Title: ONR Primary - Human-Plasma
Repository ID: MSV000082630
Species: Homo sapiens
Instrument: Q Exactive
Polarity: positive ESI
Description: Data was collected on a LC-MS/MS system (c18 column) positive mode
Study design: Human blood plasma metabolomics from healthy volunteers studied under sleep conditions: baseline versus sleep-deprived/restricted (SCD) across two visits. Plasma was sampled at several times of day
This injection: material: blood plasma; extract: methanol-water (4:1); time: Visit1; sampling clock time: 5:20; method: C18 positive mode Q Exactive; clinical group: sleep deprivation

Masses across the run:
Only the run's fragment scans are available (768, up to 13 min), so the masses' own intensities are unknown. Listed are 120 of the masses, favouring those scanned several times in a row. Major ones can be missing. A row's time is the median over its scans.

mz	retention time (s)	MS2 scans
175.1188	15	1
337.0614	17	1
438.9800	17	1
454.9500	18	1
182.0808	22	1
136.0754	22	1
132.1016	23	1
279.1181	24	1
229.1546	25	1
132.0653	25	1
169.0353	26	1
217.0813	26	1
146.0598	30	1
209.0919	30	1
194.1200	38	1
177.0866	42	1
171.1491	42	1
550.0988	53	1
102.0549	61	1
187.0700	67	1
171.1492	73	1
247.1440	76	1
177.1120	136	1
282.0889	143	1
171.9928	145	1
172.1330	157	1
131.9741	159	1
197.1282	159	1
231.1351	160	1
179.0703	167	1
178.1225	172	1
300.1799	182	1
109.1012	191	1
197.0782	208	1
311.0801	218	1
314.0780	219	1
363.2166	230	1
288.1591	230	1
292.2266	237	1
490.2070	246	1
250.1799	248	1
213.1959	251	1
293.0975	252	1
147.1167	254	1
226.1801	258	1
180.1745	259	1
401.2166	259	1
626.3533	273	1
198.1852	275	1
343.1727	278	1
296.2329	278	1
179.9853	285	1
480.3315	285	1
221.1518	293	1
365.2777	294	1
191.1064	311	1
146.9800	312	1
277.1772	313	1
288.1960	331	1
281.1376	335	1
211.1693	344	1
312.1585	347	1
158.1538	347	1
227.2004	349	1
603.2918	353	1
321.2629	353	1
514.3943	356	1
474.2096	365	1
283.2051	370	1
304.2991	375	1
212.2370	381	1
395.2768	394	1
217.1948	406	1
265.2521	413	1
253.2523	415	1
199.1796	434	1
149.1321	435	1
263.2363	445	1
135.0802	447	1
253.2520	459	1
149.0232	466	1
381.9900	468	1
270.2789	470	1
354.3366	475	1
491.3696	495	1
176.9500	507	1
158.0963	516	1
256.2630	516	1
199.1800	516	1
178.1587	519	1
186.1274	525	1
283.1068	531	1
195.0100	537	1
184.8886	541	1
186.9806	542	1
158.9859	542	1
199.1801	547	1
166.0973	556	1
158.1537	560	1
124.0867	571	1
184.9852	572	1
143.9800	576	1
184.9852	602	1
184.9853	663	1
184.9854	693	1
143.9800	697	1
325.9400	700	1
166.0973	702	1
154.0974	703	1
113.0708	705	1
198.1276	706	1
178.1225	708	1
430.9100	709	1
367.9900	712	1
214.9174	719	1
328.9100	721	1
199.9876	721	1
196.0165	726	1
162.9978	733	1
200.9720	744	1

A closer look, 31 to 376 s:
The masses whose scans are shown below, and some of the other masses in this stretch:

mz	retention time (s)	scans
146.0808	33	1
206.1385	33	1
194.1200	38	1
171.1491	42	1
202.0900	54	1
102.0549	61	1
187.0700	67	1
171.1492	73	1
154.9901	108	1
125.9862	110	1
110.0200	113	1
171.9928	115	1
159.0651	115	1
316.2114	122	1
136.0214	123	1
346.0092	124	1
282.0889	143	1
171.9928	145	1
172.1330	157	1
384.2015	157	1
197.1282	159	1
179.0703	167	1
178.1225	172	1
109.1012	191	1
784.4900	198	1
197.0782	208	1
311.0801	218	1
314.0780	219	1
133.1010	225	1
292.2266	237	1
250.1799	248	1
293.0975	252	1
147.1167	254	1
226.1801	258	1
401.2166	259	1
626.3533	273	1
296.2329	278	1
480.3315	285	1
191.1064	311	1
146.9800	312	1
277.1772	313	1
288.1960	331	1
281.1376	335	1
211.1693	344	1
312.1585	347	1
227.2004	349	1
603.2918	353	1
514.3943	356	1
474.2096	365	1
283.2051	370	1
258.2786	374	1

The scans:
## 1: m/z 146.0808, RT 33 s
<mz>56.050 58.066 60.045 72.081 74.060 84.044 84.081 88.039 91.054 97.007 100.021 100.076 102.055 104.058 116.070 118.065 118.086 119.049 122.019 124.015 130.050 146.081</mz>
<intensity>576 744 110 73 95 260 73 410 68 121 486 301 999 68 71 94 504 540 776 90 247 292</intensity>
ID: Ion formula C6H12NO3+; adduct and structure open. (p = 0.97).
Fragment ions:
- 56.050: C3H6N+ (loss of C3H6O3)
- 58.066: C3H8N+ (loss of C3H4O3)
- 60.045: C2H6NO+ (loss of C4H6O2)
- 72.081: C4H10N+ (loss of C2H2O3)
- 74.060: C3H8NO+ (loss of C3H4O2)
- 84.044: C4H6NO+ (loss of C2H6O2)
- 84.081: C5H10N+ (loss of CH2O3)
- 88.039: C3H6NO2+ (loss of C3H6O)
- 100.076: C5H10NO+ (loss of CH2O2)
- 102.055: C4H8NO2+ (loss of C2H4O)
- 116.070: C5H10NO2+ (loss of CH2O)
- 118.086: C5H12NO2+ (loss of CO)
- 130.050: C5H8NO3+ (loss of CH4)
- 146.081: precursor

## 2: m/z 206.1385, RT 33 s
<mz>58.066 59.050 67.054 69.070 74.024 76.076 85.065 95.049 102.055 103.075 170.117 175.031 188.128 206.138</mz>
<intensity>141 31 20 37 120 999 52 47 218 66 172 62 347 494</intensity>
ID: Dexpanthenol, C9H19NO4, [M+H]+, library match (level 2). SMILES OC(C(=O)NCCCO)C(C)(C)CO.
Fragment ions:
- 58.066: C3H8N+
- 59.050: C3H7O+
- 67.054: C5H7+
- 69.070: C5H9+
- 74.024: C2H4NO2+
- 76.076: C3H10NO+
- 85.065: C5H9O+
- 95.049: C6H7O+
- 102.055: C4H8NO2+ (piece *C(=O)NCCCO)
- 103.075: C5H11O2+ (piece *C(O)C(C)(C)CO)
- 170.117: C9H16NO2+ (loss of 2 H2O)
- 188.128: C9H18NO3+ (loss of H2O)
- 206.138: precursor

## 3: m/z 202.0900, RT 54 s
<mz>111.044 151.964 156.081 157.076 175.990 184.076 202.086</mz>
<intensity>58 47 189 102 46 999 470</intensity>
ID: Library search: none. No confident formula. Small ions: 111.044 C6H7O2+.

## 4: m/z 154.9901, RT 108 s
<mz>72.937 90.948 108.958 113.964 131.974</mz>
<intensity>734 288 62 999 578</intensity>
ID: Likely inorganic or metal-containing ion. (p = 0.80)

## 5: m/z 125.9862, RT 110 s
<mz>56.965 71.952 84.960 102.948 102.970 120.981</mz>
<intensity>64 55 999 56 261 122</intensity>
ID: Likely calcium adduct ion: CaC3H4NO2+. (p = 0.65)

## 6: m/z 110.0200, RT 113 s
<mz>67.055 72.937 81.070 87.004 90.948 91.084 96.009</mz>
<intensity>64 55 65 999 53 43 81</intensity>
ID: Likely inorganic or metal-containing ion. This scan alone may not settle the call. (p = 0.90)

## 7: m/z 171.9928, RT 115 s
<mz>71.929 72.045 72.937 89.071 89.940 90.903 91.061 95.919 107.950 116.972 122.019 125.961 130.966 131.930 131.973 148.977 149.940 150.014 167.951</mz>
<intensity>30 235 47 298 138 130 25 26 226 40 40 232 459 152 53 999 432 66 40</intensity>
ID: Likely inorganic or metal-containing ion. (p = 0.80)

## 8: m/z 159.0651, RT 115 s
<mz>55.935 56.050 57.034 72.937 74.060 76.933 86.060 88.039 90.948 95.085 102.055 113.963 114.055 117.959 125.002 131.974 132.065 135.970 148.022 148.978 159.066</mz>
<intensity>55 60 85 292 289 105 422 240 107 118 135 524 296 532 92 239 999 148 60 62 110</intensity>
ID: Likely inorganic or metal-containing ion. This scan alone may not settle the call. (p = 0.78)

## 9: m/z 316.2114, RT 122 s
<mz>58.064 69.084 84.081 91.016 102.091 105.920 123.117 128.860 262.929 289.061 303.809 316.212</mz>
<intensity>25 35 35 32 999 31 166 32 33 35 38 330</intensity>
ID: C16H30NO5+; most likely C16H29NO5 as [M+H]+. No structure assigned. (p = 0.88).
Chance of each structure for C16H29NO5 [M+H]+:
- COC(=O)CCC(=O)OCCN1C(C)(C)CC(O)CC1(C)C: 11%
- CC1(C)CC(OC(=O)CCCC(=O)O)CC(C)(C)N1CCO (in silico): 3%
- COC(=O)CCC(=O)OC1CC(C)(C)N(CCO)C(C)(C)C1 (in silico): 3%
- none of these: 83%
Fragment ions:
- 102.091: C5H12NO+
- 123.117: C9H15+
- 316.212: precursor

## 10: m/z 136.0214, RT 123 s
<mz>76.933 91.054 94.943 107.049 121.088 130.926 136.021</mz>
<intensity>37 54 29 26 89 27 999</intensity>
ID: Likely inorganic or metal-containing ion. This scan alone may not settle the call. (p = 0.78)

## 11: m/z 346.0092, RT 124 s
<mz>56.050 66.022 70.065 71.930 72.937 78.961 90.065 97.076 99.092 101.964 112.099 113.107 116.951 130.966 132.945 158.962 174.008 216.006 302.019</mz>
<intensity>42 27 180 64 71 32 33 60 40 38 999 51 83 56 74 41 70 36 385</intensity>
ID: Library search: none. No confident formula. Neutral losses: CO2 to 302.019. Small ions: 113.107 C6H13N2+, 97.076 C5H9N2+, 70.065 C4H8N+.

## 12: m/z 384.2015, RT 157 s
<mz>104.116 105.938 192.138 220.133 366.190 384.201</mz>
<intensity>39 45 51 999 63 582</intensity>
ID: Best ion formula, uncertain: C19H30NO7+. (p = 0.88).
Fragment ions:
- 192.138: C12H18NO+
- 220.133: C13H18NO2+
- 366.190: C19H28NO6+ (loss of H2O)
- 384.201: precursor

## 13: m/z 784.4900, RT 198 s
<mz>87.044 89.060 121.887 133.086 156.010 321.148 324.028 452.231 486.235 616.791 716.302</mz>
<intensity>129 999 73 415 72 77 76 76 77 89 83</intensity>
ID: [M+NH4]+ of C34H70O18, probably HO-PEG17-OH, OCCOCCOCCOCCOCCOCCOCCOCCOCCOCCOCCOCCOCCOCCOCCOCCOCCO. (p = 0.83).
Chance of each structure for C34H70O18 [M+NH4]+:
- HO-PEG17-OH, OCCOCCOCCOCCOCCOCCOCCOCCOCCOCCOCCOCCOCCOCCOCCOCCOCCO: 83%
- none of these: 17%
Fragment ions:
- 87.044: C4H7O2+
- 89.060: C4H9O2+ (piece *CCOCCO)
- 133.086: C6H13O3+ (piece *CCOCCOCCO)
- 321.148: C21H21O3+

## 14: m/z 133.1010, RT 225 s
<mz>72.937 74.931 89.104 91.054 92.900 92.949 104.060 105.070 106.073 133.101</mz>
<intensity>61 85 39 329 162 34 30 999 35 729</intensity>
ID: C10H13+; most likely C10H14O as [M+H-H2O]+. No structure assigned. This scan alone may not settle the call. (p = 0.74).
Chance of each structure for C10H14O [M+H-H2O]+:
- Perillaldehyde, C=C(C)C1CC=C(C=O)CC1: 7%
- p-Cymen-8-ol, Cc1ccc(C(C)(C)O)cc1: 4%
- none of these: 89%
Fragment ions:
- 91.054: C7H7+ (loss of C3H6)
- 105.070: C8H9+ (loss of C2H4)
- 133.101: precursor

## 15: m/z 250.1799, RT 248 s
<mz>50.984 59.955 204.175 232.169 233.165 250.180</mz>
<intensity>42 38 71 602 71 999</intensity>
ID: Ion formula C15H24NO2+; adduct and structure open. (p = 0.98).
Fragment ions:
- 204.175: C14H22N+ (loss of CH2O2)
- 232.169: C15H22NO+ (loss of H2O)
- 250.180: precursor

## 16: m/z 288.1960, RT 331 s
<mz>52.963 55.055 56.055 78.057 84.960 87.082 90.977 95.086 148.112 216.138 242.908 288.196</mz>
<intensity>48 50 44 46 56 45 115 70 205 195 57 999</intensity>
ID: Ion formula C18H26NO2+; adduct and structure open. (p = 0.90).
Fragment ions:
- 55.055: C4H7+
- 95.086: C7H11+
- 148.112: C10H14N+
- 216.138: C14H18NO+ (loss of C4H8O)
- 288.196: precursor

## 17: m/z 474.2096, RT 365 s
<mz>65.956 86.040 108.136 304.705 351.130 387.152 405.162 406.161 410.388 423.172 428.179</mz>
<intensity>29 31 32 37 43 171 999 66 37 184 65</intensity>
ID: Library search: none. Tentative formulas, best first: C18H37NO11P+ 0.10.

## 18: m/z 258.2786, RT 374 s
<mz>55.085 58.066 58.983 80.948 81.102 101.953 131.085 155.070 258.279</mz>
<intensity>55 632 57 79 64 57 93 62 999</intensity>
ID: Ion formula C16H36NO+; adduct and structure open. (p = 0.94).
Fragment ions:
- 58.066: C3H8N+
- 258.279: precursor

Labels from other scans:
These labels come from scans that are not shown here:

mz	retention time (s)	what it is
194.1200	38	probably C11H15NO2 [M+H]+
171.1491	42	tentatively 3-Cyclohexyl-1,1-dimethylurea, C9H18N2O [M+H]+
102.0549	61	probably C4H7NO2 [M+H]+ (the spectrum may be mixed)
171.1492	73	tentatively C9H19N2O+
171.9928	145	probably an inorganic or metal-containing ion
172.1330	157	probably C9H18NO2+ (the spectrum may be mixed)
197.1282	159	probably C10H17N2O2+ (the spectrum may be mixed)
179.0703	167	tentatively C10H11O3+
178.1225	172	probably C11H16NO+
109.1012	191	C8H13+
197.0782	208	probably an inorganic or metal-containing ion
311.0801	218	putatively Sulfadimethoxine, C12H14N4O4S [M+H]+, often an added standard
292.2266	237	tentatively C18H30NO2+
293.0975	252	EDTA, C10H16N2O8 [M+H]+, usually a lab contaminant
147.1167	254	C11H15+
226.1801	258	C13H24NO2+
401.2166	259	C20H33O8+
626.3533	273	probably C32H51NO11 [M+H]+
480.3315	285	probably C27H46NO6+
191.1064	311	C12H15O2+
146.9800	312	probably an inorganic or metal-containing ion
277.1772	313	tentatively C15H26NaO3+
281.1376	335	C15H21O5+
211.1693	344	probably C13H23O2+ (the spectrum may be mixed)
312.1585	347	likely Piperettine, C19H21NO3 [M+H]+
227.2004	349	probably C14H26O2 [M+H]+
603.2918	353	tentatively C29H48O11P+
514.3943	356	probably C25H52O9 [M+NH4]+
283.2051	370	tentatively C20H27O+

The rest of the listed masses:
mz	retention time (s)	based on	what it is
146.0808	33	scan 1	C6H12NO3+
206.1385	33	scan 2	putatively Dexpanthenol, C9H19NO4 [M+H]+
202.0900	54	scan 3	unassigned
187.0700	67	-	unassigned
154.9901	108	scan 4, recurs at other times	probably an inorganic or metal-containing ion (perhaps background, or a peak's tail)
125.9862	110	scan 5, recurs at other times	probably a calcium adduct ion (perhaps background, or a peak's tail)
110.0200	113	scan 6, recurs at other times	probably an inorganic or metal-containing ion (perhaps background, or a peak's tail)
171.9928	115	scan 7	probably an inorganic or metal-containing ion
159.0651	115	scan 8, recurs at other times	probably an inorganic or metal-containing ion (perhaps background, or a peak's tail)
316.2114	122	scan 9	probably C16H29NO5 [M+H]+
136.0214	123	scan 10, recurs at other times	probably an inorganic or metal-containing ion (perhaps background, or a peak's tail)
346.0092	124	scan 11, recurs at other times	unassigned (perhaps background, or a peak's tail)
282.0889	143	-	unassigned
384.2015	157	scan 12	tentatively C19H30NO7+
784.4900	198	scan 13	likely HO-PEG17-OH, C34H70O18 [M+NH4]+, usually a lab contaminant
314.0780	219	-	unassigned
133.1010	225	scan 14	probably C10H14O [M+H-H2O]+
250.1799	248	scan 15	C15H24NO2+
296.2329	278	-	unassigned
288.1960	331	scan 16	C18H26NO2+
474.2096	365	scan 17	unassigned
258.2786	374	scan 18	C16H36NO+